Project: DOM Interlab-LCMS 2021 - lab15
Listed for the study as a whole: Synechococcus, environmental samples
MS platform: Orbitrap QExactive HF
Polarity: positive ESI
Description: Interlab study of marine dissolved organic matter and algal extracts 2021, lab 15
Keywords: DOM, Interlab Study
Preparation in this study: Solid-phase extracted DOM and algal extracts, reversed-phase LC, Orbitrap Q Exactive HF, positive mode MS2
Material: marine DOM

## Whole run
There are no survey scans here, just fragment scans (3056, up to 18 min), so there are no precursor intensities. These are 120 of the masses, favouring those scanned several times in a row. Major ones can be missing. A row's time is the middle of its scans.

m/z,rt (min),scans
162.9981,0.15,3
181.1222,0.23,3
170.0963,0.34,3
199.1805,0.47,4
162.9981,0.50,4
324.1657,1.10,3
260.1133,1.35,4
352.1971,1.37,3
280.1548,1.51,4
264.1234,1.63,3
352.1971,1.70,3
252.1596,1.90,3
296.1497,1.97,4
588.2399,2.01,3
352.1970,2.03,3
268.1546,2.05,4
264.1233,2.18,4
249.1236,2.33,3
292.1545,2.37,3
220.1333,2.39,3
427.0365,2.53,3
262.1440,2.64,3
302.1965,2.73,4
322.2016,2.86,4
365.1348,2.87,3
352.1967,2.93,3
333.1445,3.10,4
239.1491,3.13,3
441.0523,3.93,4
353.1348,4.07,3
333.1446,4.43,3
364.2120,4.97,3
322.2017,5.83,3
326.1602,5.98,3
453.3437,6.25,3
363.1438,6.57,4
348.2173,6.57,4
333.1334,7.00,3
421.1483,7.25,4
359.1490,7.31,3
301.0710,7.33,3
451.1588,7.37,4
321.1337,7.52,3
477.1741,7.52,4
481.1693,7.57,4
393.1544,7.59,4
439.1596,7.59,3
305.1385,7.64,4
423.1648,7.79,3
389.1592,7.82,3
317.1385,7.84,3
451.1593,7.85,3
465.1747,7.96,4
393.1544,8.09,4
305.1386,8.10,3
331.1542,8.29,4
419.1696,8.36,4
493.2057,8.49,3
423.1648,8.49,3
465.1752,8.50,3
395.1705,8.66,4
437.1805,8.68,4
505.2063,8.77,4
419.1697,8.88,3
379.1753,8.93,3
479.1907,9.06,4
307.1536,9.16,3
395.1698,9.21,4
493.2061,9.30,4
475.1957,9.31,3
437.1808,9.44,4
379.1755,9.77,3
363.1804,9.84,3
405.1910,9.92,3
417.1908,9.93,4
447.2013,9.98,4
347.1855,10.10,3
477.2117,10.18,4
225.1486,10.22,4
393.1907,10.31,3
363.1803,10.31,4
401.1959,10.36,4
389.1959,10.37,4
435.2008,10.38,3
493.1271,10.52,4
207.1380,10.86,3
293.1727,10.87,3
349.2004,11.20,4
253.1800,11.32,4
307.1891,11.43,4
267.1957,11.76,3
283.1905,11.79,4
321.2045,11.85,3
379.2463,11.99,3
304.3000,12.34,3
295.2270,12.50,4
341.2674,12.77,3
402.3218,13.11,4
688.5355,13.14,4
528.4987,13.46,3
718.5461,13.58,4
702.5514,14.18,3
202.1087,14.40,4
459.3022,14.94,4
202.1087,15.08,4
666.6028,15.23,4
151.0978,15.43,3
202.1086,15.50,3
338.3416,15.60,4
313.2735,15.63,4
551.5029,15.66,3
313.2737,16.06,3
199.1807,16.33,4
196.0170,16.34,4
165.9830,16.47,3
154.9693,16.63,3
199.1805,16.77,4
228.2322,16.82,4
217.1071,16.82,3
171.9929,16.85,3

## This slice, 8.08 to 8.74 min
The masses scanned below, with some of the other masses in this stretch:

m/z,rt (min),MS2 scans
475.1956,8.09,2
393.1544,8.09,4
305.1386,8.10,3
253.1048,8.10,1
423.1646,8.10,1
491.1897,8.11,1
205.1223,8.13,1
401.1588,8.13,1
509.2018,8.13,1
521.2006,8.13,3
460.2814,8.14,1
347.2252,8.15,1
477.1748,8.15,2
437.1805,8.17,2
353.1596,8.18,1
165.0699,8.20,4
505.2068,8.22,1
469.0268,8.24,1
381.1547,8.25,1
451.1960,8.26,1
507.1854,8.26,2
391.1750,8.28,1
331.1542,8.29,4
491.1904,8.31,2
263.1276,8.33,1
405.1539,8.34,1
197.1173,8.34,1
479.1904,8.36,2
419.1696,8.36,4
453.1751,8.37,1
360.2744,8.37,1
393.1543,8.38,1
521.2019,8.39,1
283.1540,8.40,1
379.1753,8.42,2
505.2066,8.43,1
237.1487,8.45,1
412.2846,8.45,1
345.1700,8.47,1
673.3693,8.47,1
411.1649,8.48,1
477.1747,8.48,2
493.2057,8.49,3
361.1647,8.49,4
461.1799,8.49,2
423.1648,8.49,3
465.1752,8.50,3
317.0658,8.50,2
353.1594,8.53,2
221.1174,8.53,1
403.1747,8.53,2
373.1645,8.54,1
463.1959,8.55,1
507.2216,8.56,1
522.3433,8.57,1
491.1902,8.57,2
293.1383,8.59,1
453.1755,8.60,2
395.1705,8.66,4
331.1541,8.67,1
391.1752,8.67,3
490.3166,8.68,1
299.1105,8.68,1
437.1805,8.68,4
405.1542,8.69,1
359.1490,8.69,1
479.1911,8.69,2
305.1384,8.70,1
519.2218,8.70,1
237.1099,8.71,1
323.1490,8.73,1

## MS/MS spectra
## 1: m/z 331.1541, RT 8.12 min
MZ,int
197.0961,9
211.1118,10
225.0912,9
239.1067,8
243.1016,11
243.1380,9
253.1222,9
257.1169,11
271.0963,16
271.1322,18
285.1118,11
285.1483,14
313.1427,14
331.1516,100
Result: Precursor loses CH2O2 to 285.1483, C2H6O to 285.1118.

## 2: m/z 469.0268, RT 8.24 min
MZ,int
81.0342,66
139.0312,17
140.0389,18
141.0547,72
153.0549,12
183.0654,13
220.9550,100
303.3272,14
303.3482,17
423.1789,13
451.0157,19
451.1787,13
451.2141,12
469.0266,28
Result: By mass alone: 153.0549 C8H9O3+, 81.0342 C5H5O+.

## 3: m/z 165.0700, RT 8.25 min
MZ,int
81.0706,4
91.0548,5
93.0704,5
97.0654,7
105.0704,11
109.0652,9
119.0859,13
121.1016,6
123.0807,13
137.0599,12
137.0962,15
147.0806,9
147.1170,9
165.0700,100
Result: By mass alone: 91.0548 C7H7+. Possible markers: 91.0548 (benzyl or tropylium).

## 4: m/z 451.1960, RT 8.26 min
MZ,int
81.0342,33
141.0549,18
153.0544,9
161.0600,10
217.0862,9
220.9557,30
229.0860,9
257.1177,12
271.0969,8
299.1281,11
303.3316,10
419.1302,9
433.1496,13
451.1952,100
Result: Ion formula probably C23H31O9+.
Fragment ions:
- 451.1952 = C23H31O9+ precursor
- 299.1281 = C18H19O4+ (C5H12O5 lost)
- 271.0969 = C16H15O4+ (C7H16O5 lost)
- 257.1177 = C16H17O3+ (C7H14O6 lost)
- 229.0860 = C14H13O3+
- 217.0862 = C13H13O3+
- 161.0600 = C10H9O2+
- 153.0544 = C8H9O3+
- 141.0549 = C7H9O3+
- 81.0342 = C5H5O+

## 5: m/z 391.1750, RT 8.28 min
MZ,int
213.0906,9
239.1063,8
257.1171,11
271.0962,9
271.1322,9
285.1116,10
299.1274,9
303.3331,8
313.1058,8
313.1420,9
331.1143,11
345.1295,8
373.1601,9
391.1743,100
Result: Likely formula C21H26O7 ([M+H]+, ion C21H27O7+).

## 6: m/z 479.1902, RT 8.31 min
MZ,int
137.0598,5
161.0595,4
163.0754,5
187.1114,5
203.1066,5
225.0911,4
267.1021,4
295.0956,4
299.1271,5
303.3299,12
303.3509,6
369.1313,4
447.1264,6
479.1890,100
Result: Precursor loses C6H12O6 to 299.1271.

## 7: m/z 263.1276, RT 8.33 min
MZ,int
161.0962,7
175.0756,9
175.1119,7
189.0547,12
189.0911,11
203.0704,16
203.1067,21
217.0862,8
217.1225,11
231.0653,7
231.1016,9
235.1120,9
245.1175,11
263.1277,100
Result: Ion formula C15H19O4+; adduct and structure open.
Fragment ions:
- 263.1277 = C15H19O4+ precursor
- 245.1175 = C15H17O3+ (H2O lost)
- 231.1016 = C14H15O3+ (CH4O lost)
- 217.1225 = C14H17O2+ (CH2O2 lost)
- 217.0862 = C13H13O3+ (C2H6O lost)
- 203.1067 = C13H15O2+ (C2H4O2 lost)
- 203.0704 = C12H11O3+ (C3H8O lost)
- 189.0911 = C12H13O2+ (C3H6O2 lost)
- 189.0547 = C11H9O3+ (C4H10O lost)
- 175.1119 = C12H15O+ (C3H4O3 lost)
- 175.0756 = C11H11O2+ (C4H8O2 lost)
- 161.0962 = C11H13O+ (C4H6O3 lost)

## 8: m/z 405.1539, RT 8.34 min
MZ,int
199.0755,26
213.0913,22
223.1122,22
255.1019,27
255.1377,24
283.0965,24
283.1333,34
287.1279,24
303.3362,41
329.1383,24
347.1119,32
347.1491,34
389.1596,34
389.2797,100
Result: Ion formula probably C21H25O8+. This scan alone may not settle the call.
Fragment ions:
- 347.1491 = C19H23O6+ (C2H2O2 lost)
- 329.1383 = C19H21O5+ (C2H4O3 lost)
- 287.1279 = C17H19O4+ (C4H6O4 lost)
- 283.1333 = C18H19O3+ (C3H6O5 lost)
- 283.0965 = C17H15O4+ (C4H10O4 lost)
- 255.1019 = C16H15O3+ (C5H10O5 lost)
- 223.1122 = C16H15O+ (C5H10O7 lost)
- 213.0913 = C14H13O2+ (C7H12O6 lost)
- 199.0755 = C13H11O2+

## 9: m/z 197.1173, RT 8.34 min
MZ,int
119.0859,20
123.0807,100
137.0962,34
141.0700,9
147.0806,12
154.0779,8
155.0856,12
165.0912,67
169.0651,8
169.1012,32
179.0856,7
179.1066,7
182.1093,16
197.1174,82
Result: Ion formula C11H17O3+; adduct and structure open.
Fragment ions:
- 197.1174 = C11H17O3+ precursor
- 179.1066 = C11H15O2+ (H2O lost)
- 165.0912 = C10H13O2+ (CH4O lost)
- 147.0806 = C10H11O+
- 137.0962 = C9H13O+ (C2H4O2 lost)
- 123.0807 = C8H11O+ (C3H6O2 lost)
- 119.0859 = C9H11+ (C2H6O3 lost)

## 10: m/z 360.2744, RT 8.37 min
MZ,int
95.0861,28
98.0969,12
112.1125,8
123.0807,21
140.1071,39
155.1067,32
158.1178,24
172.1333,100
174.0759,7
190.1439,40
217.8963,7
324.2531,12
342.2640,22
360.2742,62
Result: Likely formula C19H37NO5 ([M+H]+, ion C19H38NO5+).
Fragment ions:
- 360.2742 = C19H38NO5+ precursor
- 342.2640 = C19H36NO4+ (H2O lost)
- 324.2531 = C19H34NO3+ (2 H2O lost)
- 190.1439 = C9H20NO3+ (C10H18O2 lost)
- 174.0759 = C7H12NO4+ (C12H26O lost)
- 172.1333 = C9H18NO2+ (C10H20O3 lost)
- 158.1178 = C8H16NO2+
- 155.1067 = C9H15O2+
- 140.1071 = C8H14NO+
- 123.0807 = C8H11O+
- 112.1125 = C7H14N+
- 98.0969 = C6H12N+
- 95.0861 = C7H11+

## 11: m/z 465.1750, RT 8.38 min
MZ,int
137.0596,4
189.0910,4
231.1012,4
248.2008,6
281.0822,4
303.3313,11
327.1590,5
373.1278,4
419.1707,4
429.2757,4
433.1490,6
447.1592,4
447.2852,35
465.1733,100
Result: Precursor loses CH4O to 433.1490, CH2O2 to 419.1707.

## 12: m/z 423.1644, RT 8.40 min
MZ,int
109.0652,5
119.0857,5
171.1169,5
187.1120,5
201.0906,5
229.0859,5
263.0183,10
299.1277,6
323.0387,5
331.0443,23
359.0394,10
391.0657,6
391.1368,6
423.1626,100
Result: By mass alone: 171.1169 C13H15+, 119.0857 C9H11+, 109.0652 C7H9O+.

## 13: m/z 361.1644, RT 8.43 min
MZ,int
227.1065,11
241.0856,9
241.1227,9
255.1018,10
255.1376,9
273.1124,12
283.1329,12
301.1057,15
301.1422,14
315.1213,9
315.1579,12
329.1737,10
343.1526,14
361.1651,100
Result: Likely formula C20H24O6 ([M+H]+, ion C20H25O6+).
Fragment ions:
- 361.1651 = C20H25O6+ precursor
- 283.1329 = C18H19O3+ (C2H6O3 lost)
- 273.1124 = C16H17O4+ (C4H8O2 lost)
- 255.1018 = C16H15O3+ (C4H10O3 lost)
- 241.1227 = C16H17O2+ (C4H8O4 lost)
- 227.1065 = C15H15O2+ (C5H10O4 lost)

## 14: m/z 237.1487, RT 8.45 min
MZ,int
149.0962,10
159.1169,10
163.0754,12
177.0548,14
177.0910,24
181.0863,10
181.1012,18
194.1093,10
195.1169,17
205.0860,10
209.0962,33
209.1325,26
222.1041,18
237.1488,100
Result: Likely formula C14H20O3 ([M+H]+, ion C14H21O3+).

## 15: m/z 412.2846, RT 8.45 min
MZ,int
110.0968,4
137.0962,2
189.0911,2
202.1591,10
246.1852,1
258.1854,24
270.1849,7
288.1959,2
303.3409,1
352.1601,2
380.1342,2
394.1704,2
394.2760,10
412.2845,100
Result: Ion formula C26H38NO3+; adduct and structure open.
Fragment ions:
- 412.2845 = C26H38NO3+ precursor
- 394.2760 = C26H36NO2+ (H2O lost)
- 288.1959 = C18H26NO2+ (C8H12O lost)
- 258.1854 = C17H24NO+ (C9H14O2 lost)
- 246.1852 = C16H24NO+ (C10H14O2 lost)
- 202.1591 = C14H20N+
- 189.0911 = C12H13O2+
- 137.0962 = C9H13O+
- 110.0968 = C7H12N+

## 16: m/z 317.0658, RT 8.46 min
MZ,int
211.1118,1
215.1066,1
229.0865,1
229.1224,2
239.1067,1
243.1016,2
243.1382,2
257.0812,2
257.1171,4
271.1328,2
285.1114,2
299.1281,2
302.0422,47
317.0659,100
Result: Ion formula C16H13O7+; adduct and structure open.
Fragment ions:
- 317.0659 = C16H13O7+ precursor
- 302.0422 = C15H10O7+•

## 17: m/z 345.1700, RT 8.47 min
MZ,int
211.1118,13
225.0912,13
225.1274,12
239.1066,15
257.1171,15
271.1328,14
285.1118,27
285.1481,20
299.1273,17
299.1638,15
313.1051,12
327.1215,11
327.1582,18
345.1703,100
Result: Likely formula C20H24O5 ([M+H]+, ion C20H25O5+).
Structure candidates for C20H24O5 [M+H]+, most likely first:
- Eriostemoic acid, COc1c2c(c3c(c1CCC(=O)O)OC(C)(C)C=C3)OC(C)(C)C=C2, p=8%
- Galdosol, CC(C)c1cc2c(c(O)c1O)C13CCCC(C)(C)C1C(OC3=O)C2=O, p=3%
- other, p=89%
Fragment ions:
- 345.1703 = C20H25O5+ precursor
- 271.1328 = C17H19O3+ (C3H6O2 lost)
- 239.1066 = C16H15O2+ (C4H10O3 lost)
- 225.1274 = C16H17O+ (C4H8O4 lost)
- 225.0912 = C15H13O2+ (C5H12O3 lost)
- 211.1118 = C15H15O+ (C5H10O4 lost)

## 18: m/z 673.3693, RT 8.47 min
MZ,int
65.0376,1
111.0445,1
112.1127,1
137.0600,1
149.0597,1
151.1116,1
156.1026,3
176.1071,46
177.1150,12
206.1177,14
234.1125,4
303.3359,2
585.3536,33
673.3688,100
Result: By mass alone: 156.1026 C8H14NO2+. Tentative formulas, best first: C36H53N2O10+ 0.16.

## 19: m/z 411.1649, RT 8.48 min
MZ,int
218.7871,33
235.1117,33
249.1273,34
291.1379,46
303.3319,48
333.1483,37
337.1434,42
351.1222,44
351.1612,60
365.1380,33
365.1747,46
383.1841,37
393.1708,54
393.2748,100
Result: Ion formula probably C20H27O9+. Another ion of the same compound would help confirm this.

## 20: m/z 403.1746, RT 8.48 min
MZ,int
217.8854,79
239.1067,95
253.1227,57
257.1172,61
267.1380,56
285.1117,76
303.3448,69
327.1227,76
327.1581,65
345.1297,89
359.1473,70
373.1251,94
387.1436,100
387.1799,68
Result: Ion formula probably C22H27O7+.
Fragment ions:
- 387.1436 = C21H23O7+ (CH4 lost)
- 327.1227 = C19H19O5+ (C3H8O2 lost)
- 267.1380 = C18H19O2+ (C4H8O5 lost)
- 257.1172 = C16H17O3+ (C6H10O4 lost)
- 253.1227 = C17H17O2+ (C5H10O5 lost)
- 239.1067 = C16H15O2+ (C6H12O5 lost)

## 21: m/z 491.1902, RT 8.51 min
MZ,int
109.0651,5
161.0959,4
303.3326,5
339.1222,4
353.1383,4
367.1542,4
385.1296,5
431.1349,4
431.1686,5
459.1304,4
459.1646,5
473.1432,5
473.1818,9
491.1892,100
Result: Ion formula probably C23H32NaO10+. This scan alone may not settle the call.
Fragment ions:
- 491.1892 = C23H32NaO10+ precursor
- 459.1646 = C22H28NaO9+ (CH4O lost)
- 431.1686 = C21H28NaO8+ (C2H4O2 lost)
- 385.1296 = C21H21O7+
- 339.1222 = C18H20NaO5+ (C5H12O5 lost)
- 161.0959 = C11H13O+
- 109.0651 = C7H9O+

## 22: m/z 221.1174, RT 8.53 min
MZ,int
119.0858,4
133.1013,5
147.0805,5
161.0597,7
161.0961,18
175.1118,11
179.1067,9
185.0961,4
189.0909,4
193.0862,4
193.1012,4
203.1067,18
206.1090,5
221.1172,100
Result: Ion formula C13H17O3+; adduct and structure open.
Fragment ions:
- 221.1172 = C13H17O3+ precursor
- 203.1067 = C13H15O2+ (H2O lost)
- 193.0862 = C11H13O3+ (C2H4 lost)
- 189.0909 = C12H13O2+ (CH4O lost)
- 185.0961 = C13H13O+ (2 H2O lost)
- 179.1067 = C11H15O2+ (C2H2O lost)
- 175.1118 = C12H15O+ (CH2O2 lost)
- 161.0961 = C11H13O+ (C2H4O2 lost)
- 161.0597 = C10H9O2+ (C3H8O lost)
- 147.0805 = C10H11O+ (C3H6O2 lost)
- 133.1013 = C10H13+ (C3H4O3 lost)
- 119.0858 = C9H11+ (C4H6O3 lost)

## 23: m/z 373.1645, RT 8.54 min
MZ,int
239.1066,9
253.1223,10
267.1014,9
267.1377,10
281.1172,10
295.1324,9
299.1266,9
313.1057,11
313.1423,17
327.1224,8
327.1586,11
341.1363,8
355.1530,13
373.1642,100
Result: Ion formula probably C21H25O6+.

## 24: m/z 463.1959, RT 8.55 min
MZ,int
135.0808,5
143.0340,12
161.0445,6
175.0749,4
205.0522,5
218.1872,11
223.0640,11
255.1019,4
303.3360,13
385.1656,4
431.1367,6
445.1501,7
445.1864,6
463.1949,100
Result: Precursor loses H2O to 445.1864. By mass alone: 135.0808 C9H11O+.

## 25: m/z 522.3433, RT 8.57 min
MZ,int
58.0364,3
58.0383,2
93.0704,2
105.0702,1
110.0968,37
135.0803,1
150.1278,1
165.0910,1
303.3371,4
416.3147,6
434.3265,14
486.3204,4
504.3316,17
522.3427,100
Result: Likely formula C29H47NO7 ([M+H]+, ion C29H48NO7+).
Fragment ions:
- 522.3427 = C29H48NO7+ precursor
- 434.3265 = C26H44NO4+ (C3H4O3 lost)
- 110.0968 = C7H12N+
- 93.0704 = C7H9+

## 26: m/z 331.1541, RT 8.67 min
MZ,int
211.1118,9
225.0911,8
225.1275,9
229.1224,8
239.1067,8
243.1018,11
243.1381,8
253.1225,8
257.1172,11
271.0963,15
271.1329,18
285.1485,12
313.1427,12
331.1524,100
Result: Precursor loses CH2O2 to 285.1485, C2H4O2 to 271.1329.

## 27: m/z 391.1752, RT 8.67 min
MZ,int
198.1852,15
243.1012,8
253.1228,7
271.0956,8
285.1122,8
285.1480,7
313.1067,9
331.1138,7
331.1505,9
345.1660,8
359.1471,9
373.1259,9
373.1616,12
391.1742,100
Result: Ion formula C21H27O7+; adduct and structure open. This scan alone may not settle the call.

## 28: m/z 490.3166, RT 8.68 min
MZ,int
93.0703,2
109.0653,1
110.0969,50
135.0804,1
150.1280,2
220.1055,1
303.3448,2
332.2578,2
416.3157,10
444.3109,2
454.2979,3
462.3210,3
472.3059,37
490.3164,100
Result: Ion formula C28H44NO6+; adduct and structure open.
Fragment ions:
- 490.3164 = C28H44NO6+ precursor
- 472.3059 = C28H42NO5+ (H2O lost)
- 454.2979 = C28H40NO4+ (2 H2O lost)
- 110.0969 = C7H12N+

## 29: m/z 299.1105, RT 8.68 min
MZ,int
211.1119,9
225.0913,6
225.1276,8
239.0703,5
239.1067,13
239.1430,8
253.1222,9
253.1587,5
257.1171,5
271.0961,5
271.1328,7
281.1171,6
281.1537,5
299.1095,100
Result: Reads as calcium adduct ion (CaC12H23N2O2S+).

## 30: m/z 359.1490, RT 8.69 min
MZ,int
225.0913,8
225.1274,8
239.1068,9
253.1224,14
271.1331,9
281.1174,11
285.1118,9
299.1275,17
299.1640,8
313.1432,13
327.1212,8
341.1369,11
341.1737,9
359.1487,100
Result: Ion formula C20H23O6+; adduct and structure open.
Fragment ions:
- 359.1487 = C20H23O6+ precursor
- 281.1174 = C18H17O3+ (C2H6O3 lost)
- 271.1331 = C17H19O3+ (C3H4O3 lost)
- 253.1224 = C17H17O2+ (C3H6O4 lost)
- 239.1068 = C16H15O2+ (C4H8O4 lost)
- 225.1274 = C16H17O+ (C4H6O5 lost)
- 225.0913 = C15H13O2+ (C5H10O4 lost)

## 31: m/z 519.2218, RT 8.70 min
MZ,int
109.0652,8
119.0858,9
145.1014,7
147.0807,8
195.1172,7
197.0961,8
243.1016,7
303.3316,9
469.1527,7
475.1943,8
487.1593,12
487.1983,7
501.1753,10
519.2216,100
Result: Ion formula probably C27H35O10+. This scan alone may not settle the call.
Fragment ions:
- 519.2216 = C27H35O10+ precursor
- 487.1983 = C26H31O9+ (CH4O lost)
- 243.1016 = C15H15O3+
- 197.0961 = C14H13O+
- 195.1172 = C15H15+
- 147.0807 = C10H11O+
- 145.1014 = C11H13+
- 119.0858 = C9H11+
- 109.0652 = C7H9O+

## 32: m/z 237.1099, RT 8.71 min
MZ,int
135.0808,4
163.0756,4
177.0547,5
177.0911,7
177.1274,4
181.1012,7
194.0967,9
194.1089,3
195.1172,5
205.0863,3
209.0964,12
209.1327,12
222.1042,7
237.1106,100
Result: Unknown.

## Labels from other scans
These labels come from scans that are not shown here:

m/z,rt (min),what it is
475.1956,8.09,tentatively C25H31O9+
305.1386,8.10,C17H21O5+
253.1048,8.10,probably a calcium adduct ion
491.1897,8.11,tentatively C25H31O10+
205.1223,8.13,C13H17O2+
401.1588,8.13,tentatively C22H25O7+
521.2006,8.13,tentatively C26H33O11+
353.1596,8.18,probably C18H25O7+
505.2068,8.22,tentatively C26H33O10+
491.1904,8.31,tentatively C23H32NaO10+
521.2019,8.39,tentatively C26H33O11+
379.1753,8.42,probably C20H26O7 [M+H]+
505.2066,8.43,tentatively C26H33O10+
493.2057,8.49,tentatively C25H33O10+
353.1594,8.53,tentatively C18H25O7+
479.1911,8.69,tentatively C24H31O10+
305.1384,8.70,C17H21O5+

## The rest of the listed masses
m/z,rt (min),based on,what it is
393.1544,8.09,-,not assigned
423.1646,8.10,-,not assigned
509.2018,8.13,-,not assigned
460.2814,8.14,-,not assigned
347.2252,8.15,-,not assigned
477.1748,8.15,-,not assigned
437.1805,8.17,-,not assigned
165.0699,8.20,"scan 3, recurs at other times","not assigned (perhaps background, or a peak's tail)"
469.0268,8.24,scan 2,not assigned
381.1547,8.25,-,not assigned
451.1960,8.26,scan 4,tentatively C23H31O9+
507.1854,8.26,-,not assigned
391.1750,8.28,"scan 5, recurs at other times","probably C21H26O7 [M+H]+ (perhaps background, or a peak's tail)"
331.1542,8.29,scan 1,not assigned
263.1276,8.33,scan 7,C15H19O4+
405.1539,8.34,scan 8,tentatively C21H25O8+
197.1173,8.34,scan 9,C11H17O3+
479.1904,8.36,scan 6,not assigned
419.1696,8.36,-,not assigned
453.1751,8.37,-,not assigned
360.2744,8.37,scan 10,probably C19H37NO5 [M+H]+
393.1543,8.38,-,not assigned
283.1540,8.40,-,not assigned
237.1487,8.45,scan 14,probably C14H20O3 [M+H]+
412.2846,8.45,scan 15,C26H38NO3+
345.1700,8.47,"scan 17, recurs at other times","probably C20H24O5 [M+H]+ (perhaps background, or a peak's tail)"
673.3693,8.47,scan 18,not assigned
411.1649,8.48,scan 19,tentatively C20H27O9+
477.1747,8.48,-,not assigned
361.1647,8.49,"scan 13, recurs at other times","probably C20H24O6 [M+H]+ (perhaps background, or a peak's tail)"
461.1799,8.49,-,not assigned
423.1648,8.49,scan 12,not assigned
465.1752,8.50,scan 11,not assigned
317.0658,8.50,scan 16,C16H13O7+
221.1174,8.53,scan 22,C13H17O3+
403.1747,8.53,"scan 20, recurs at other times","tentatively C22H27O7+ (perhaps background, or a peak's tail)"
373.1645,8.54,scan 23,tentatively C21H25O6+
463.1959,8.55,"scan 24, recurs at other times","not assigned (perhaps background, or a peak's tail)"
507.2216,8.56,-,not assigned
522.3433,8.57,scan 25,probably C29H47NO7 [M+H]+
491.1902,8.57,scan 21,tentatively C23H32NaO10+
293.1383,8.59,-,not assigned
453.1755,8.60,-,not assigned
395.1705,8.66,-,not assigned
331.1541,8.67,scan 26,not assigned
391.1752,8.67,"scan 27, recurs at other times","probably C21H27O7+ (perhaps background, or a peak's tail)"
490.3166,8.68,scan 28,C28H44NO6+
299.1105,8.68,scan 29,probably a calcium adduct ion
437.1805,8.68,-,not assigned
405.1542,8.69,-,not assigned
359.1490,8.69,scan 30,C20H23O6+
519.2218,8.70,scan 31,tentatively C27H35O10+
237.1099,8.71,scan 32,not assigned
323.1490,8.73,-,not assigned